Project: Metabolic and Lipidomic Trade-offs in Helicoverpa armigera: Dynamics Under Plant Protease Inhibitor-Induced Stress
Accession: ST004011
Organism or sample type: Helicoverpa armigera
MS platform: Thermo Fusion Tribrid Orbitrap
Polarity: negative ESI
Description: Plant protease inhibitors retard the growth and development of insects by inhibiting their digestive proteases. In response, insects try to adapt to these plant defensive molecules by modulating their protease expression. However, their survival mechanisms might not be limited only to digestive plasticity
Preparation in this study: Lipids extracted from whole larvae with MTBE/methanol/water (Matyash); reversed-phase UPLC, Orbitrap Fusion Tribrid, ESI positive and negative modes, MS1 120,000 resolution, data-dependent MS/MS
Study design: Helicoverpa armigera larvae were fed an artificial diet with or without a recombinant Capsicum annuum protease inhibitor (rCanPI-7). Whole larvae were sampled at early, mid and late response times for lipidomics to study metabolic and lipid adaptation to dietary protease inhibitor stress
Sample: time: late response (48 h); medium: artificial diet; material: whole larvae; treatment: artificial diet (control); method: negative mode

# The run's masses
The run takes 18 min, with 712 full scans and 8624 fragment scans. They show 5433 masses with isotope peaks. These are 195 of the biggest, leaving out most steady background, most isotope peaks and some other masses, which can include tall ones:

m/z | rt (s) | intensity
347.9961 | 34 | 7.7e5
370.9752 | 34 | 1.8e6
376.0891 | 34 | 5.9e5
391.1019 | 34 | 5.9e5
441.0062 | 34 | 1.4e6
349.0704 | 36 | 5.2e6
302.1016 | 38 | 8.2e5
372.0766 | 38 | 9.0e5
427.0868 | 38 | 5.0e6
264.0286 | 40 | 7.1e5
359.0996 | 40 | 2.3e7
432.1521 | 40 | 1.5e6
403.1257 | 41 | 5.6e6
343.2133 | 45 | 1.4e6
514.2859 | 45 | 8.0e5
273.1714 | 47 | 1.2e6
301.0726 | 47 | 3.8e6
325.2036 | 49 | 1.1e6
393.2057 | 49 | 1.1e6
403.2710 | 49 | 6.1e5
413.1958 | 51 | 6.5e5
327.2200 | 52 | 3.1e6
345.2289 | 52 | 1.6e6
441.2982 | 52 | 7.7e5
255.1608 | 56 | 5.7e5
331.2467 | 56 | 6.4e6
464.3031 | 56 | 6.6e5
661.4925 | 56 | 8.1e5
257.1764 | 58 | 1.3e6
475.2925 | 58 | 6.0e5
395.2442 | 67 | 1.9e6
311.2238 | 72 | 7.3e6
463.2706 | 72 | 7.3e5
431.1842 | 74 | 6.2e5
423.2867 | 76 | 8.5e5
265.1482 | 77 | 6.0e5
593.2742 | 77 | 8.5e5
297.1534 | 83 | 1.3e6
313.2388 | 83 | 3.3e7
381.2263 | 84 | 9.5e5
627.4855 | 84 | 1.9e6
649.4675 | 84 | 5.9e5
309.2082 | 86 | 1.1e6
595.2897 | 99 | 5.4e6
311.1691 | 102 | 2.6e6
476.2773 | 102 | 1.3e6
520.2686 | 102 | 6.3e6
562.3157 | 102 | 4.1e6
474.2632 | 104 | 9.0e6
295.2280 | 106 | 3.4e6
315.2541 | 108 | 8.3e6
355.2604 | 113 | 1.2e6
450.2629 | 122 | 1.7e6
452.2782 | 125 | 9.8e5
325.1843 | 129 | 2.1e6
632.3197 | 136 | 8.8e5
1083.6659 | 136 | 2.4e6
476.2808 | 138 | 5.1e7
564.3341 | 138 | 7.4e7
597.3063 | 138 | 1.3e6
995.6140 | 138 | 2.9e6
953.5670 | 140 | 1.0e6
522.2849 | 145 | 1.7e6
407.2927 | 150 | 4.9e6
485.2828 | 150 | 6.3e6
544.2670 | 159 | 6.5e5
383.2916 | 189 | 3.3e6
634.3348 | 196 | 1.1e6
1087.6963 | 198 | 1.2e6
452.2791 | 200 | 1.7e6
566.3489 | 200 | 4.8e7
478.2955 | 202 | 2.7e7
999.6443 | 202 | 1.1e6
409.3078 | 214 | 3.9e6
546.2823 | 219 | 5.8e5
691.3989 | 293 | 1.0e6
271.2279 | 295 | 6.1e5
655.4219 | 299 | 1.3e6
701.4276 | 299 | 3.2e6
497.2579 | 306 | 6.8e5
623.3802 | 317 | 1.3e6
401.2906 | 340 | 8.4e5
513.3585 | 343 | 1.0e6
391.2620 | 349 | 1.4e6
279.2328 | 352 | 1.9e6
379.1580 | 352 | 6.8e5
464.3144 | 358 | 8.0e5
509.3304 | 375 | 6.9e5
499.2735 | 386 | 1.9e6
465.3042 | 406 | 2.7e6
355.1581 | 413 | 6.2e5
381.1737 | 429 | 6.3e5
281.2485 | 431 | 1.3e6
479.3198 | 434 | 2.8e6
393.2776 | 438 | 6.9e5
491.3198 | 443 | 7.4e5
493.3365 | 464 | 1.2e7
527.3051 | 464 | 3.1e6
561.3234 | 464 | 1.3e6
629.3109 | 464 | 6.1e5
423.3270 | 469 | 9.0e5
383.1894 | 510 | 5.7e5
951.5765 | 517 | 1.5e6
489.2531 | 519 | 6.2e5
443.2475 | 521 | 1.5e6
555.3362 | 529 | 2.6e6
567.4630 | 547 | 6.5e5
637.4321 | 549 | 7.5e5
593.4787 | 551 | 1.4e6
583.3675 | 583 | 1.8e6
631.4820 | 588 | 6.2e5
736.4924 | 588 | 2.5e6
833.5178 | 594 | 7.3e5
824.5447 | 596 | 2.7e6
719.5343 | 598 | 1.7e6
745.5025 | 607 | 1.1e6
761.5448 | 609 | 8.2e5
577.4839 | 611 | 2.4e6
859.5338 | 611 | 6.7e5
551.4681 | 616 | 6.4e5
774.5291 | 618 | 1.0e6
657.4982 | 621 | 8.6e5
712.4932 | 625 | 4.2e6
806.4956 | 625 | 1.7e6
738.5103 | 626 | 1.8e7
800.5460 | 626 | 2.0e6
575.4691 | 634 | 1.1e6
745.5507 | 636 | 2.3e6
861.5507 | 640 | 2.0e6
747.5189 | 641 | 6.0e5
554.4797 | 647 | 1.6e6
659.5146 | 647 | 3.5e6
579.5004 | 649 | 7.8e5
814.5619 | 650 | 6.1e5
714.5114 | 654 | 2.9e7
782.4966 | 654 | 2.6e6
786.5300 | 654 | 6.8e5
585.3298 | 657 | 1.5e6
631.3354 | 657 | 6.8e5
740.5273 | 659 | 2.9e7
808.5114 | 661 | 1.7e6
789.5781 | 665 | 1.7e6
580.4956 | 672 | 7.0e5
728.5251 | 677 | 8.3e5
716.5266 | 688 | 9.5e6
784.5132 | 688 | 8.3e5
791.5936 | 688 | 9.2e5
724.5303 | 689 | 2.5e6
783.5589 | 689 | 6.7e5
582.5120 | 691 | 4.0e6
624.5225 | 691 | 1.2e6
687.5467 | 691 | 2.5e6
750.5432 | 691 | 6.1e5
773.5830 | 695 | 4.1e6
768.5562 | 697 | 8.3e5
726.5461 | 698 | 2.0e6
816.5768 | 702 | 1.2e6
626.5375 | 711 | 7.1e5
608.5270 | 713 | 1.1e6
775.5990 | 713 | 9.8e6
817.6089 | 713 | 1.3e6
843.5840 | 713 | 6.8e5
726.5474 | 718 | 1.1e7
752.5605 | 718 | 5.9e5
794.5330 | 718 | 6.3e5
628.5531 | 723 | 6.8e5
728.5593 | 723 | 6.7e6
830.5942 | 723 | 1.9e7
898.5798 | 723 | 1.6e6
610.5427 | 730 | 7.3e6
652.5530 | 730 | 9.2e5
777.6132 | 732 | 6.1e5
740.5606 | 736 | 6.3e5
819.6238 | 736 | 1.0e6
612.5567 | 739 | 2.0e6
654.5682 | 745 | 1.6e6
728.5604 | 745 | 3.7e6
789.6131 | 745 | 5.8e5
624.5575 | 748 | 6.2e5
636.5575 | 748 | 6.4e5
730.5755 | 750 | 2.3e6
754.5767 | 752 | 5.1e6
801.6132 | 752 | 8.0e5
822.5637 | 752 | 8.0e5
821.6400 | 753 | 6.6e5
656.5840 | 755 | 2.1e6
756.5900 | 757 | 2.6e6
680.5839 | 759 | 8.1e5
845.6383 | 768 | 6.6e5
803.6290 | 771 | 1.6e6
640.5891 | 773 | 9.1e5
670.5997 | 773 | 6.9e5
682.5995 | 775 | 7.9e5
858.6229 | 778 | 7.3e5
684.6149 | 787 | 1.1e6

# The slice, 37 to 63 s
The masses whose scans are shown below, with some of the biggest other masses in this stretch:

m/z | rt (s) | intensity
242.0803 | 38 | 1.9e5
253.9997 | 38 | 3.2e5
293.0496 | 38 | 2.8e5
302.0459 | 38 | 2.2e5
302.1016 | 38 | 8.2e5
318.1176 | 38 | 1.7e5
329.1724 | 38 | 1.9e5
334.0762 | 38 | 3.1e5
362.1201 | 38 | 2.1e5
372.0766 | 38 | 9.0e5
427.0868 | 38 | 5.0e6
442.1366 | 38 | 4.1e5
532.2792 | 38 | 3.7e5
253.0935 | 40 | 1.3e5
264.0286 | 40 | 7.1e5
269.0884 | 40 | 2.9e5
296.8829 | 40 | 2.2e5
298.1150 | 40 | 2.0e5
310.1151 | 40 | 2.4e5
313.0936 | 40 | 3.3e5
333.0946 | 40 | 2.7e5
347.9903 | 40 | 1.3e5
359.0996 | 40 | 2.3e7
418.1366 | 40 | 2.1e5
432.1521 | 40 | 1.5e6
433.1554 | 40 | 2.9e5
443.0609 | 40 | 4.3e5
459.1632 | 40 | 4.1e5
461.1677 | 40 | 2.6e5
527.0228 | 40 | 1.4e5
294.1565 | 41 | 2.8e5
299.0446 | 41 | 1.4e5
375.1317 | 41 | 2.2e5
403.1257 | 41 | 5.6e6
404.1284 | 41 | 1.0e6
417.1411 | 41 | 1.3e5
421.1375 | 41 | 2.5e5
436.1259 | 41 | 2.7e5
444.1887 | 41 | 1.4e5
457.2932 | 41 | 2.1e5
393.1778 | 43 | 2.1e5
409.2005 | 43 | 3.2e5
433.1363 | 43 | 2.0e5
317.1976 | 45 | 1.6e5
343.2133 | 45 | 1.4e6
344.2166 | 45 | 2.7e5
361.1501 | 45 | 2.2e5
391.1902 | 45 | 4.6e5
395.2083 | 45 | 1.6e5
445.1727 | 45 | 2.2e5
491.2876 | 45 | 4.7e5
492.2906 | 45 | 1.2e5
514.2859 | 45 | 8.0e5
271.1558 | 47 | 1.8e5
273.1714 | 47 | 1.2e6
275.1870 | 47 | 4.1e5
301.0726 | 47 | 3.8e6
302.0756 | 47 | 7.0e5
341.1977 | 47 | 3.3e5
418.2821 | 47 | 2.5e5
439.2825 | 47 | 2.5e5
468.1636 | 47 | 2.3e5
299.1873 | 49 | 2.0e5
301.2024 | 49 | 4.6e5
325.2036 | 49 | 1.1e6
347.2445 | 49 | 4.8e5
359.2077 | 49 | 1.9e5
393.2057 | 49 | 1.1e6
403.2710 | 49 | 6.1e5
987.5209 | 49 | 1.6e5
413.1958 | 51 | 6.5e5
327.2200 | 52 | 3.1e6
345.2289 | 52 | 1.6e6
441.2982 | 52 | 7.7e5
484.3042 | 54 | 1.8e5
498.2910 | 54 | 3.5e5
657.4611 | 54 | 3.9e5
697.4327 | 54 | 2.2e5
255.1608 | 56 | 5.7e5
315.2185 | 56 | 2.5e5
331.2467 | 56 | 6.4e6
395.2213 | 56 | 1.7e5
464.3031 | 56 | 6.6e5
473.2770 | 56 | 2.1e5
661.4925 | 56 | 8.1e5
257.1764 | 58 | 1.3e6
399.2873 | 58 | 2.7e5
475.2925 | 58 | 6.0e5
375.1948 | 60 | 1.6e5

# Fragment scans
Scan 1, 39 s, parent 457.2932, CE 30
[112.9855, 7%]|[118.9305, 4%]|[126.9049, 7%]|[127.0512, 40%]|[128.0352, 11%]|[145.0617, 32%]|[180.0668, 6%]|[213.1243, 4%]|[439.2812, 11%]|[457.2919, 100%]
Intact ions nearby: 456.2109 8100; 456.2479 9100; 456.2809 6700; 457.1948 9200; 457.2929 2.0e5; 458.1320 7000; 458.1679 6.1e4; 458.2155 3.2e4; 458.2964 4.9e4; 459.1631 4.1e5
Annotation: Ion formula probably C23H41N2O7-. (p = 0.69).
Candidates for C23H42N2O7 [M-H]-, with the chance of each:
0.12 NC(=O)CCC(NC(=O)CCCCCCCCC(O)CCCCCCCC(=O)O)C(=O)O (in silico)
0.88 something else

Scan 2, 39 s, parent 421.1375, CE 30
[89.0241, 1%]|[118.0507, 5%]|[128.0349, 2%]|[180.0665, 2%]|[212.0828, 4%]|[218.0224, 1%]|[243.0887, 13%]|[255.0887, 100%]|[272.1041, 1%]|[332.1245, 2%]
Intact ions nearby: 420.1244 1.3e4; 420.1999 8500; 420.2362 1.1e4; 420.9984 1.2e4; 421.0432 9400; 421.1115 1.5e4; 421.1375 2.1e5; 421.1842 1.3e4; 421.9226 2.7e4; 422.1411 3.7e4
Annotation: Ion formula probably C18H21N4O8-. (p = 0.89)

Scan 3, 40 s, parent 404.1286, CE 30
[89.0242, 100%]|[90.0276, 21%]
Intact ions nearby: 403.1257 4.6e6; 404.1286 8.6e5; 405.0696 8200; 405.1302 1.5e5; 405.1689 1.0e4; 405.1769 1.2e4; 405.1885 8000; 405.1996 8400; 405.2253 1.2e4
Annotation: Ion formula probably C17H23O11-. The selected precursor is its M+1 isotope peak. (p = 0.87)

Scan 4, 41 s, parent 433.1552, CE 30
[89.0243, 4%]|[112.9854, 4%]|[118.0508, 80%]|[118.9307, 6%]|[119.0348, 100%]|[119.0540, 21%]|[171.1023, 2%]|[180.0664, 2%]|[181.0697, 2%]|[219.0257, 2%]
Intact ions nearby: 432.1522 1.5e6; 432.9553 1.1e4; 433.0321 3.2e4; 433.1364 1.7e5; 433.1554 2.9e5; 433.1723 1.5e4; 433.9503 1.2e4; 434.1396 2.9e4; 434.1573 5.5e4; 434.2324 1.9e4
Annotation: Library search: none. Candidate ion formulas, none certain: C20H25N4O5S-, score 0.23.

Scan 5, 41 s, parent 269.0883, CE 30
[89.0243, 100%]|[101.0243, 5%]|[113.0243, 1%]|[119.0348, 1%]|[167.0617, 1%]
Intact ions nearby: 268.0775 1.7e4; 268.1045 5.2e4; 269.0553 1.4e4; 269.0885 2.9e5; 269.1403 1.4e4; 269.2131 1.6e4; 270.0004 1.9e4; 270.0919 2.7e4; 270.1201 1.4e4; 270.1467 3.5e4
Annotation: Ion formula probably C9H17O9-. A better scan would help confirm this. (p = 0.73)

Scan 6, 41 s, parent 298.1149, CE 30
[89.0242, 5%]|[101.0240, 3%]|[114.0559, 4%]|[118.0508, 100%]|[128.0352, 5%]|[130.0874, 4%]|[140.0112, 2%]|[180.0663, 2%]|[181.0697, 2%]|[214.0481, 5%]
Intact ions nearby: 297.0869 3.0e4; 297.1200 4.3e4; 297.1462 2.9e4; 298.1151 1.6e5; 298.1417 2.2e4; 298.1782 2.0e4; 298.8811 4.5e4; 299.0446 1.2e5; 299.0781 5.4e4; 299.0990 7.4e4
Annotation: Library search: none. Candidate ion formulas, none certain: C10H20NO9-, score 0.80. Precursor loses C6H12O6 to 118.0508.

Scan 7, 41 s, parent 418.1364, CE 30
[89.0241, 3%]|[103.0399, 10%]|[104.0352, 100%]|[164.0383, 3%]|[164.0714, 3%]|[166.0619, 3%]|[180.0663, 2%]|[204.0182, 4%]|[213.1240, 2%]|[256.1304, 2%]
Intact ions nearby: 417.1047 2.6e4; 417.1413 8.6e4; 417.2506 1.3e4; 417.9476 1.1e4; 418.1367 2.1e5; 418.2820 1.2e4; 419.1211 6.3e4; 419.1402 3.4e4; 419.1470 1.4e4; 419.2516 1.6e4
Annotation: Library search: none. No confident formula.

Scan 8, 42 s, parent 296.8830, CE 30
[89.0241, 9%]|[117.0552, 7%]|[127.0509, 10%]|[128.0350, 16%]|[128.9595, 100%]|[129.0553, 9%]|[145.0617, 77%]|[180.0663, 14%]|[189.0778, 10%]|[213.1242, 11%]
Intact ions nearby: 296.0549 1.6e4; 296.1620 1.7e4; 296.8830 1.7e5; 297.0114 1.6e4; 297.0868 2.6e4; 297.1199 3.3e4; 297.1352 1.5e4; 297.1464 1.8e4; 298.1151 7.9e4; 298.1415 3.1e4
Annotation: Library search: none. No confident formula.

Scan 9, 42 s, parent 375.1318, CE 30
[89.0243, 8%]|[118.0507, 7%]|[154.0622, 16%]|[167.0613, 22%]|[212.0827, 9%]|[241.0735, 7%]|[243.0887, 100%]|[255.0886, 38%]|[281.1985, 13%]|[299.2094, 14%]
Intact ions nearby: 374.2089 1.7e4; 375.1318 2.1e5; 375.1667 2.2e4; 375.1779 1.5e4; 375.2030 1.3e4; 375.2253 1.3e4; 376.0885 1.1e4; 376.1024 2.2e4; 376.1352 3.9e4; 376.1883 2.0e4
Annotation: Tentatively Riboflavin, Cc1cc2nc3c(=O)[nH]c(=O)nc-3n(CC(O)C(O)C(O)CO)c2cc1C (C17H20N4O6, [M-H]-). (p = 0.65).
Candidates for C17H20N4O6 [M-H]-, with the chance of each:
0.65 Riboflavin, Cc1cc2nc3c(=O)[nH]c(=O)nc-3n(CC(O)C(O)C(O)CO)c2cc1C
0.08 Cc1ccc2c(nc3c(=O)[nH]c(=O)nc-3n2CC(O)C(O)C(O)CO)c1C
0.05 CC1=CC2=Nc3c([nH]c(=O)[nH]c3=O)N(C3OC(CO)C(O)C3O)C2C=C1C
0.05 Cc1cc(CC(O)C(O)C(O)CO)c2nc3[nH]c(=O)[nH]c(=O)c3nc2c1C
0.04 Cc1ccc2nc3c(=O)[nH]c(=O)nc-3n(CC(O)C(O)C(O)CO)c2c1C
0.13 something else

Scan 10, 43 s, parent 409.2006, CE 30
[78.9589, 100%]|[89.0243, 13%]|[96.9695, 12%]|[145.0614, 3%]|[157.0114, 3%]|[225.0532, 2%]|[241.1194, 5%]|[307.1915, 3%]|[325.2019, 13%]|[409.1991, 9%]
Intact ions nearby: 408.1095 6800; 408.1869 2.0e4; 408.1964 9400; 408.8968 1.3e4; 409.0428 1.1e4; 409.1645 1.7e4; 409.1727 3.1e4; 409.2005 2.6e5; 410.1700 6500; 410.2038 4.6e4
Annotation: Ion C18H34O8P-, likely [M-H]- of C18H35O8P; structure open. (p = 0.75)

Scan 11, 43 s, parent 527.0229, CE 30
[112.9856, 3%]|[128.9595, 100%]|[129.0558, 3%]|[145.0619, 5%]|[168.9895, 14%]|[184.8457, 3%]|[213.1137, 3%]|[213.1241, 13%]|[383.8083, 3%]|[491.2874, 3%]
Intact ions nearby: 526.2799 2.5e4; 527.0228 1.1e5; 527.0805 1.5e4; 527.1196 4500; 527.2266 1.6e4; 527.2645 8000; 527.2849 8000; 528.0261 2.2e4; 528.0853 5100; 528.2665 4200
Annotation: Reads as inorganic or metal-containing ion. (p = 0.80)

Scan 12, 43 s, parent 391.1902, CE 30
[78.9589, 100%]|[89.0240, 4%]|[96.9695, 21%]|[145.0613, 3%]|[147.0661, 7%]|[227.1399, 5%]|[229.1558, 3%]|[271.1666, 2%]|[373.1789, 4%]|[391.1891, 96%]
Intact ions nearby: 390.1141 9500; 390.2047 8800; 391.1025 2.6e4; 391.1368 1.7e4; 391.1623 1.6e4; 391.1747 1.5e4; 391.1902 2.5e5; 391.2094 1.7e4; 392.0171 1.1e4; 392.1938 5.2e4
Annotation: Ion formula probably C18H32O7P-. (p = 0.65)

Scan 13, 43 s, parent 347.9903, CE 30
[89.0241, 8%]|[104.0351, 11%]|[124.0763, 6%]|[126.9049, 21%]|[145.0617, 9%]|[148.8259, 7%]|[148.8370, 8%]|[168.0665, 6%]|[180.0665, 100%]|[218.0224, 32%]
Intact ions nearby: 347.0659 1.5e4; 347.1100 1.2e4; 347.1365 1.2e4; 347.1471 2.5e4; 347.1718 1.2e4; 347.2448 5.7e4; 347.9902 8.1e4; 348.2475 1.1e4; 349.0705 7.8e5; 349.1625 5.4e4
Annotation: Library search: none. No confident formula. The spectrum may be mixed.

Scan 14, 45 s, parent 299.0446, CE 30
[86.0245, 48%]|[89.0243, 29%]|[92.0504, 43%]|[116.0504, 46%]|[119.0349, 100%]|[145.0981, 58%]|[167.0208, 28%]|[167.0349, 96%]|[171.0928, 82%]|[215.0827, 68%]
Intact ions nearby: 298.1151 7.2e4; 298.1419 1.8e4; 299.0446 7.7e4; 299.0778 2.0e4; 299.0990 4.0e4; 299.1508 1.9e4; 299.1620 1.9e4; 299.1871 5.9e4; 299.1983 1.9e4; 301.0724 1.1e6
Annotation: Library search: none. Candidate ion formulas, none certain: C12H12ClN2O5-, score 0.17. The spectrum may be mixed.

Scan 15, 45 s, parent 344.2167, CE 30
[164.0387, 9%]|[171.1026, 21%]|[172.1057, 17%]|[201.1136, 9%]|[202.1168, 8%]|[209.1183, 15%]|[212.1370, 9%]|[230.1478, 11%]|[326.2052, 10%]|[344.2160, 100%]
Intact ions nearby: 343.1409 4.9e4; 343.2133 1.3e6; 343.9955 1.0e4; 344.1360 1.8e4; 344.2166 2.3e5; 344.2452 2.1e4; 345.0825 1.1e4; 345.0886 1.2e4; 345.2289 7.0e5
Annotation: Ion formula probably C18H31O6-. The selected precursor is its M+1 isotope peak.

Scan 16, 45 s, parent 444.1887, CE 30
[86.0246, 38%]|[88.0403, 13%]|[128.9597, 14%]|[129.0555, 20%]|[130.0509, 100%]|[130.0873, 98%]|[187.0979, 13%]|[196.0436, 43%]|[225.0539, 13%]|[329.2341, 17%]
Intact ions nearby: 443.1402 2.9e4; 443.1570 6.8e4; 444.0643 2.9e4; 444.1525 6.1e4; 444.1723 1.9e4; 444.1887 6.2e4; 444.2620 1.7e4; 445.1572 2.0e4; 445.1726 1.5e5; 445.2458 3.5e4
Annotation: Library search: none. No confident formula. The spectrum may be mixed.

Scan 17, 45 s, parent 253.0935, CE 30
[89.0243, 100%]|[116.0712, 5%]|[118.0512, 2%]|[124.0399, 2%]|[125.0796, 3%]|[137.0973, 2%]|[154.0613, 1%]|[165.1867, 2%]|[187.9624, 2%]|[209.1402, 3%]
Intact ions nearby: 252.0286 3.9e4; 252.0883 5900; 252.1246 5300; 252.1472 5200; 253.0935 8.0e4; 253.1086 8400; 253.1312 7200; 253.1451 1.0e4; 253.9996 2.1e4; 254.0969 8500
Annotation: Ion C9H17O8-, likely [M-H]- of C9H18O8; structure open. (p = 0.74)

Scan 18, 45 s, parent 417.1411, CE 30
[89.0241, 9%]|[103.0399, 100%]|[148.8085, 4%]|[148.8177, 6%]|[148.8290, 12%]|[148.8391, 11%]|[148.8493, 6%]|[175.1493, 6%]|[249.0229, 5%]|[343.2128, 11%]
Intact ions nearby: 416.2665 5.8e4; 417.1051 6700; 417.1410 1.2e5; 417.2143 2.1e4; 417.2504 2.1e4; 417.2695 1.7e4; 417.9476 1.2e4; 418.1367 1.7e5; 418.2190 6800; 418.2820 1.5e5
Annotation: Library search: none. Candidate ion formulas, none certain: C18H25O11-, score 0.49.

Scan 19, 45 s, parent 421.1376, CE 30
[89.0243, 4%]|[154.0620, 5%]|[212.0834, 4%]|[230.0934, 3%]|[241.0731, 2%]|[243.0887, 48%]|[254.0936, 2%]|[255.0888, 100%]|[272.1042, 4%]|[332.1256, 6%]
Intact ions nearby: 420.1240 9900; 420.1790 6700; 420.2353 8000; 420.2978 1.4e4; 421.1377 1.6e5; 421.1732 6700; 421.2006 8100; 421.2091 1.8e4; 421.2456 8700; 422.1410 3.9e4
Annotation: Comes out with scan 9, and the two masses fit one molecule, C17H20N4O6, as [M-H]- there and [M+HCOO]- here. So this ion is probably C18H21N4O8-.

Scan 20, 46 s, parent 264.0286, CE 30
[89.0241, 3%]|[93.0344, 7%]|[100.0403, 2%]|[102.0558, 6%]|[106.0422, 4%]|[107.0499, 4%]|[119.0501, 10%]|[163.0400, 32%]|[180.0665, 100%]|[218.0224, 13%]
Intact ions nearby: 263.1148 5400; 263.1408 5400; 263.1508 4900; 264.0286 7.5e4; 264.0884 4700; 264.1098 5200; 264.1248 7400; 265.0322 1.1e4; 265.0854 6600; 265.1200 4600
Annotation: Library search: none. Candidate ion formulas, none certain: C9H11ClNO6-, score 0.52. Precursor loses CH2O2 to 218.0224.

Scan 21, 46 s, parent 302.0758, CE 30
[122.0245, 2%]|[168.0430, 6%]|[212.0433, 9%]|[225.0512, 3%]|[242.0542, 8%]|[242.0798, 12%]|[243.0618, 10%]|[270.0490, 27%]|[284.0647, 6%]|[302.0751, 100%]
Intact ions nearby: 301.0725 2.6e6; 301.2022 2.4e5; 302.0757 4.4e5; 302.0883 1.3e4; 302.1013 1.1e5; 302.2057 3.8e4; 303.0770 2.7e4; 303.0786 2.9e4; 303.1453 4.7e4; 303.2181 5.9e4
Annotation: Composition C16H13O6-; not identified further. The selected precursor is its M+1 isotope peak.

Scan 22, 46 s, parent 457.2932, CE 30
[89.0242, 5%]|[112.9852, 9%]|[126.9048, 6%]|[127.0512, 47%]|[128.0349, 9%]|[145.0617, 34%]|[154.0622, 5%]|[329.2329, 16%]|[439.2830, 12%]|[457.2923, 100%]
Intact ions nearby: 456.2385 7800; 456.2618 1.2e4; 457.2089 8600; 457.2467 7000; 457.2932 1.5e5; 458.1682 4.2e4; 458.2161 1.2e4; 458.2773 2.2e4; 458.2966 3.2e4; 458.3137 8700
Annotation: Ion formula probably C23H41N2O7-. (p = 0.69).
Candidates for C23H42N2O7 [M-H]-, with the chance of each:
0.12 NC(=O)CCC(NC(=O)CCCCCCCCC(O)CCCCCCCC(=O)O)C(=O)O (in silico)
0.88 something else

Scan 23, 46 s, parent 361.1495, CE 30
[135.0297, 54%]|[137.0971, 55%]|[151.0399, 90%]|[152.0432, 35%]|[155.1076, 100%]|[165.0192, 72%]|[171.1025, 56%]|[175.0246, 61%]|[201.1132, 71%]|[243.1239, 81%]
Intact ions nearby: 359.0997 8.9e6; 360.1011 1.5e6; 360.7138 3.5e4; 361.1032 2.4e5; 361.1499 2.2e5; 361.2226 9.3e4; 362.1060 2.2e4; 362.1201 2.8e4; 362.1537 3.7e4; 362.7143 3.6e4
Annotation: Ion formula probably C16H25O9-. This ion alone may not settle the call. (p = 0.66) The spectrum may be mixed.

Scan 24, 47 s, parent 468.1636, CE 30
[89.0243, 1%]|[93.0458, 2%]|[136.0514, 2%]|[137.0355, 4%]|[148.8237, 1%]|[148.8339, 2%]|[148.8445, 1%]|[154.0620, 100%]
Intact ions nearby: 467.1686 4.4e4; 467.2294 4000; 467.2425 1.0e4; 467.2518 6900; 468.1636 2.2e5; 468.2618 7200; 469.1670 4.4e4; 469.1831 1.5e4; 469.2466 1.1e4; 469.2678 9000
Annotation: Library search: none. Candidate ion formulas, none certain: C20H26N3O10-, score 0.45; C21H30N3O5S2-, score 0.09.

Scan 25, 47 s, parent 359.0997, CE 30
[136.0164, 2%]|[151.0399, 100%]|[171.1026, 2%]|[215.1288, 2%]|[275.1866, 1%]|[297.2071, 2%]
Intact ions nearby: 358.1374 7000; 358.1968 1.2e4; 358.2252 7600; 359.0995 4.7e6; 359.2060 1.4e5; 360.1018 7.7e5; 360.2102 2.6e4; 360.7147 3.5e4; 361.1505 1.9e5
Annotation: [M+HCOO]- of C14H18O8; a weak lead is COC(=O)c1ccc(OC2OC(CO)C(O)C(O)C2O)cc1 or something close to it. (p = 0.66) Class: Organooxygen compounds.

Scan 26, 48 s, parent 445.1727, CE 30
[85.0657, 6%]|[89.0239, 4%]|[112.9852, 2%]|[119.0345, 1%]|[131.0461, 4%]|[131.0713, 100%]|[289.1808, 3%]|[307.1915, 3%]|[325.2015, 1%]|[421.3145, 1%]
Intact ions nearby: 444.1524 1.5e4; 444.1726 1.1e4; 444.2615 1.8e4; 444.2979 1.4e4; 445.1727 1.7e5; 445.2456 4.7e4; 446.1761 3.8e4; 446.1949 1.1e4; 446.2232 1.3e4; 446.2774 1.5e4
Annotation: Ion formula probably C20H29O11-. (p = 0.90).
Candidates for C19H28O9 [M+HCOO]-, with the chance of each:
0.14 CCC(C)C(O)C(=O)OCc1ccc(OC2OC(CO)C(O)C(O)C2O)cc1 (in silico)
0.86 something else

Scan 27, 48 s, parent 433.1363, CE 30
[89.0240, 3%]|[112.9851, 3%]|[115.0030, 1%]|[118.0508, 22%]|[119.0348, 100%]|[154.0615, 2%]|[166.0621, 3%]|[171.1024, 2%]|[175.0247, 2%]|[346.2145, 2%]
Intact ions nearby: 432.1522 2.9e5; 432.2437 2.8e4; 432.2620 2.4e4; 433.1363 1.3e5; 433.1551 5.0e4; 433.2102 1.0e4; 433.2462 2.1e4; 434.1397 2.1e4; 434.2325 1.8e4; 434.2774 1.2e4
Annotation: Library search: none. Candidate ion formulas, none certain: C19H21N4O8-, score 0.21.

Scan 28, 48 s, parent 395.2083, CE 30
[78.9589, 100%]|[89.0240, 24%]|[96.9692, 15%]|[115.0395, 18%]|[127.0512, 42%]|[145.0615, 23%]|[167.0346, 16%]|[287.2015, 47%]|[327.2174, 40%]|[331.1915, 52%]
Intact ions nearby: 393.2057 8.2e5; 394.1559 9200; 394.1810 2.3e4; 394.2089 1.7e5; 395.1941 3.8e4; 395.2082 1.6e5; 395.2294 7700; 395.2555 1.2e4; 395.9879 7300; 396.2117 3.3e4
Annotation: Composition C21H31O7-; not identified further.

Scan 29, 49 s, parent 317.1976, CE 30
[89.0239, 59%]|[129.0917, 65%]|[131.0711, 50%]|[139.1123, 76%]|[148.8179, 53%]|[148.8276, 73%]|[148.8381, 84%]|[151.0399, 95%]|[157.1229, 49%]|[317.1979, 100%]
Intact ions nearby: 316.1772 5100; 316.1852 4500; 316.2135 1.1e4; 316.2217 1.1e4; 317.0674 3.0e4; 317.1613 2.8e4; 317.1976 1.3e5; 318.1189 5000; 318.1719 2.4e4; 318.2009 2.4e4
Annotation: Ion formula probably C16H29O6-. (p = 0.61)

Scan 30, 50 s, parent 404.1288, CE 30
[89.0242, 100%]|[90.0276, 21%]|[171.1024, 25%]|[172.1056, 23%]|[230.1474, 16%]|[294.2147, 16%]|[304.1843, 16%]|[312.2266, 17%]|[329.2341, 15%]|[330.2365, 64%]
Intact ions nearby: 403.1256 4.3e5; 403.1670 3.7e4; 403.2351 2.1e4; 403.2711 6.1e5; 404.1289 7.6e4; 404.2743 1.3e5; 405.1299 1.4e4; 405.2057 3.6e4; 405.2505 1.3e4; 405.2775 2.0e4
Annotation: Composition C17H23O11-; not identified further. The selected precursor is its M+1 isotope peak. The spectrum may be mixed.

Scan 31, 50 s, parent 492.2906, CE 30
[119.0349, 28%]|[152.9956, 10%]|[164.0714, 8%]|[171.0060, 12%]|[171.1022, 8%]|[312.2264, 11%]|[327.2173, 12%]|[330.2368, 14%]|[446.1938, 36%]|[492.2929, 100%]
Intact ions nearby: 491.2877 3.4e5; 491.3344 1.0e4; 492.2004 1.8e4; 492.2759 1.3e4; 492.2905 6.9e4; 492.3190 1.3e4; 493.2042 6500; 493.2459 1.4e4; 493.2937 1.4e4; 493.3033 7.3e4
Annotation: Composition C24H43O10-; not identified further. The selected precursor is its M+1 isotope peak.

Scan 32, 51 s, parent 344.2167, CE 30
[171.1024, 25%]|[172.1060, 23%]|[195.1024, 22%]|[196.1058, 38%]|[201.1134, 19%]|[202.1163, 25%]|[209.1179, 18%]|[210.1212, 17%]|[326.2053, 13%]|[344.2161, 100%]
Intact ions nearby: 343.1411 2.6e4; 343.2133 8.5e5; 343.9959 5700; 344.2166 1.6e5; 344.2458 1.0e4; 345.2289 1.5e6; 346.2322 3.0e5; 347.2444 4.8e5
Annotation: Composition C18H31O6-; not identified further. The selected precursor is its M+1 isotope peak.

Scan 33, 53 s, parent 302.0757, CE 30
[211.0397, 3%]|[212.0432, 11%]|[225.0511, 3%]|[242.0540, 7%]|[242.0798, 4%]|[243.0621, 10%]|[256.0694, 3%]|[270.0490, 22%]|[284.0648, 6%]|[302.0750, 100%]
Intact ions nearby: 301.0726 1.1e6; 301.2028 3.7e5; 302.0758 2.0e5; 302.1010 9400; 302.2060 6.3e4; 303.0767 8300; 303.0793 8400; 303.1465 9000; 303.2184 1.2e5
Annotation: Ion formula probably C16H13O6-. The selected precursor is its M+1 isotope peak.

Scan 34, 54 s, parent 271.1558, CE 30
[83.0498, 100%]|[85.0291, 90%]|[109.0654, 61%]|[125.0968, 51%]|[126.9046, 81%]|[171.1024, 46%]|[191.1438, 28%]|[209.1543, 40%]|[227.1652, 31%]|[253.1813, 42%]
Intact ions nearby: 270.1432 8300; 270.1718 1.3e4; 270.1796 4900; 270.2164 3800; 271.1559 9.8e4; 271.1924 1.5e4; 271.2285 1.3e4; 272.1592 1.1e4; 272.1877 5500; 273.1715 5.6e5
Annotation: Ion formula probably C14H23O5-. (p = 0.68).
Candidates for C14H24O5 [M-H]-, with the chance of each:
0.24 CCCCCC=CC(O)C1OC(CC(=O)O)CC1O
0.76 something else

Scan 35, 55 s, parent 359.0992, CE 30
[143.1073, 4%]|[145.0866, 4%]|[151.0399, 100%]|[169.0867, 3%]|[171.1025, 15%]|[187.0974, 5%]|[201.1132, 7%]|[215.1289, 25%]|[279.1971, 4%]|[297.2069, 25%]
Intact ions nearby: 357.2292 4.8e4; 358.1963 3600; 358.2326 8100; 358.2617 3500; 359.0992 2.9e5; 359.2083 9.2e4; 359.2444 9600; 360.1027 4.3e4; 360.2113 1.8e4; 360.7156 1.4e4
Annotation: [M+HCOO]- of C14H18O8; a weak lead is COC(=O)c1ccc(OC2OC(CO)C(O)C(O)C2O)cc1 or something close to it. (p = 0.62)

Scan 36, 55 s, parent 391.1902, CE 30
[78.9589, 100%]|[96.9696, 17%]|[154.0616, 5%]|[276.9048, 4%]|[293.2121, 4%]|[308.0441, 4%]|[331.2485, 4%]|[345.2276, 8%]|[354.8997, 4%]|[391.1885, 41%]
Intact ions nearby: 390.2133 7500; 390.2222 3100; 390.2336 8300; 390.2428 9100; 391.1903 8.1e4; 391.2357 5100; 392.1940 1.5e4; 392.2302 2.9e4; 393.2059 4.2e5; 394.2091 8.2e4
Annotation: Ion formula probably C18H32O7P-. (p = 0.65)

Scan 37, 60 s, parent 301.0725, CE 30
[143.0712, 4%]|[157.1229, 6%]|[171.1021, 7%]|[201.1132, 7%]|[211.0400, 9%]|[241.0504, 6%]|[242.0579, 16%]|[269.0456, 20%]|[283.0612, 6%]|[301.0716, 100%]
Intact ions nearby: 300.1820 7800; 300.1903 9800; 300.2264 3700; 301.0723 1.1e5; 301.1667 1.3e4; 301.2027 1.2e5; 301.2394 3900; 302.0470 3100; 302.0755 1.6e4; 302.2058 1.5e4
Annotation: Composition C16H13O6-; not identified further. A better scan would help confirm this. (p = 0.96) The spectrum may be mixed.

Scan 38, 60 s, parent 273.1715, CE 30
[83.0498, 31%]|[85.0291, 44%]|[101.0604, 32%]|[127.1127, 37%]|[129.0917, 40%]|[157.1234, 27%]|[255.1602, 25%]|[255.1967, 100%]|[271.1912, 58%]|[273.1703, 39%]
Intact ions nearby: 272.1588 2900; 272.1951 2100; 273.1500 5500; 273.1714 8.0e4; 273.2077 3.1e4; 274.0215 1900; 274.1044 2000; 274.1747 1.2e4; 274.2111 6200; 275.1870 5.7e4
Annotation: Ion formula probably C14H25O5-. (p = 0.83).
Candidates for C14H26O5 [M-H]-, with the chance of each:
0.13 CCCCCC(O)C1CC(O)C(CCCC(=O)O)O1
0.87 something else

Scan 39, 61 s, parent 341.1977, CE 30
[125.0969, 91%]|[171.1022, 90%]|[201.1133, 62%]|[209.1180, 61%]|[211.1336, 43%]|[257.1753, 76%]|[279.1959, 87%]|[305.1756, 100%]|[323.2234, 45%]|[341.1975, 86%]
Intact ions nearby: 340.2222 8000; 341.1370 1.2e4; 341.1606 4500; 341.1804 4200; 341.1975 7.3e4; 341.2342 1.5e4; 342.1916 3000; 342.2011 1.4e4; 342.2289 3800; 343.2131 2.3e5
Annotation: Ion formula probably C18H29O6-. (p = 0.79)

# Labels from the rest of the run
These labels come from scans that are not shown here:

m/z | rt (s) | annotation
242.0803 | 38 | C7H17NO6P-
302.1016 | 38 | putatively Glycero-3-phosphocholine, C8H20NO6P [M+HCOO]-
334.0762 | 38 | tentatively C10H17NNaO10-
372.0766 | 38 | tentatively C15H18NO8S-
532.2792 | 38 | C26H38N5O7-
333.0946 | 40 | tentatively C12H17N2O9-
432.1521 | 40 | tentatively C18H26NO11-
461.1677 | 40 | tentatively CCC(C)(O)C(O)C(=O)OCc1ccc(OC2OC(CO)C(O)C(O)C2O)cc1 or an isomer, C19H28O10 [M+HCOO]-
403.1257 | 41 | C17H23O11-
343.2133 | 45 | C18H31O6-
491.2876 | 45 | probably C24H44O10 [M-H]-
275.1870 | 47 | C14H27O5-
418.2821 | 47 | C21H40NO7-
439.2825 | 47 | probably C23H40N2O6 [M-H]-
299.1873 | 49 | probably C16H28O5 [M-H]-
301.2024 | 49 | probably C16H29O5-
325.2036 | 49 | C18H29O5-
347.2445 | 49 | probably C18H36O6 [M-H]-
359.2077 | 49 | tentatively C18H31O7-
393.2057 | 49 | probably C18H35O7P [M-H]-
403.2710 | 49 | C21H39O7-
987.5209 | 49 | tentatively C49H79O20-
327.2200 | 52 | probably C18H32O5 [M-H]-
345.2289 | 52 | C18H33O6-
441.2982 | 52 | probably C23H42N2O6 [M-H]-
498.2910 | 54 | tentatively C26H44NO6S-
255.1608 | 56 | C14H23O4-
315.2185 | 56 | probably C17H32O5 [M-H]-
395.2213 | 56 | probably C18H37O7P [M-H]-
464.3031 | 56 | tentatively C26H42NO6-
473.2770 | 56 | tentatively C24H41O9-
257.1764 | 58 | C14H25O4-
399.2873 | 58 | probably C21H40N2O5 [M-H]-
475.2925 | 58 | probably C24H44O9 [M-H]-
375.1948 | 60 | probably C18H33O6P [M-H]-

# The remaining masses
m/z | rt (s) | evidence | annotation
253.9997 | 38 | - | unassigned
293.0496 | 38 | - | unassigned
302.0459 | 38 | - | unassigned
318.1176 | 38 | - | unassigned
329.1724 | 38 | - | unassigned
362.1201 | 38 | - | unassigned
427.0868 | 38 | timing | probably [M+HCOO+HCOONa]- of the molecule that gives 359.0996 (tentatively COC(=O)c1ccc(OC2OC(CO)C(O)C(O)C2O)cc1 or an isomer)
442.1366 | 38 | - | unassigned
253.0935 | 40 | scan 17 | probably C9H18O8 [M-H]-
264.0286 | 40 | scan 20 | unassigned
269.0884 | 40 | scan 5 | tentatively C9H17O9-
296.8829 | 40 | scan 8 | unassigned
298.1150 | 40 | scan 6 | unassigned
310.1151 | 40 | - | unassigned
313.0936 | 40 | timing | probably [M-H]- of the molecule that gives 359.0996 (tentatively COC(=O)c1ccc(OC2OC(CO)C(O)C(O)C2O)cc1 or an isomer)
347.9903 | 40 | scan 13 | unassigned
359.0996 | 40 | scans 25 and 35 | tentatively COC(=O)c1ccc(OC2OC(CO)C(O)C(O)C2O)cc1 or an isomer, C14H18O8 [M+HCOO]-
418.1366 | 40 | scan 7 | unassigned
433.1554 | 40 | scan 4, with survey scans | probably an isotope peak of 432.1521
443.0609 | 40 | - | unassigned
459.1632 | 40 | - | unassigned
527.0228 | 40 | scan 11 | probably an inorganic or metal-containing ion
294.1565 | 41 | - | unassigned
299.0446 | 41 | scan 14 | unassigned
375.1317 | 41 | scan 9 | tentatively Riboflavin, C17H20N4O6 [M-H]-
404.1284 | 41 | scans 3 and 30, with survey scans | probably an isotope peak of 403.1257
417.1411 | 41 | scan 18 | unassigned
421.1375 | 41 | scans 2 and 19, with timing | probably [M+HCOO]- of the molecule that gives 375.1317 (tentatively Riboflavin)
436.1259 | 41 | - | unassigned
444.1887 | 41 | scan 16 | unassigned
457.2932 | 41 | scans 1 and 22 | tentatively C23H41N2O7-
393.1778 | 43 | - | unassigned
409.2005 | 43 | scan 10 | probably C18H35O8P [M-H]-
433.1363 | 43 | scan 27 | unassigned
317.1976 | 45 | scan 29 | tentatively C16H29O6-
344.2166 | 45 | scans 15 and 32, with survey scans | probably an isotope peak of 343.2133
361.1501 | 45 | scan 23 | tentatively C16H25O9- (the spectrum may be mixed)
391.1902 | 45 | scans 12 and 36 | tentatively C18H32O7P-
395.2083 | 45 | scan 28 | probably C21H31O7-
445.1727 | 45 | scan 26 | tentatively C20H29O11-
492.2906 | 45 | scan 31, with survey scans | probably an isotope peak of 491.2876
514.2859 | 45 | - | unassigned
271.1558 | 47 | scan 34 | tentatively C14H23O5-
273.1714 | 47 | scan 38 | tentatively C14H25O5-
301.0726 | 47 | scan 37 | probably C16H13O6- (the spectrum may be mixed)
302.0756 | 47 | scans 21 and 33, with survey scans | probably an isotope peak of 301.0726
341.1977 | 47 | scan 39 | tentatively C18H29O6-
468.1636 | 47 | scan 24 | unassigned
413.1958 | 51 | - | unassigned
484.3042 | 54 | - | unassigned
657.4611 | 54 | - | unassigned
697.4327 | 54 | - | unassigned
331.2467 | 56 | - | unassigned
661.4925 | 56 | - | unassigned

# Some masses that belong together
- At 40 s, 3 masses probably come from one molecule, tentatively COC(=O)c1ccc(OC2OC(CO)C(O)C(O)C2O)cc1 or an isomer (C14H18O8): 359.0996 [M+HCOO]-, 313.0936 [M-H]- and 427.0868 [M+HCOO+HCOONa]-.
- At 41 s, 2 masses probably come from one molecule, tentatively Riboflavin (C17H20N4O6): 375.1317 [M-H]- and 421.1375 [M+HCOO]-.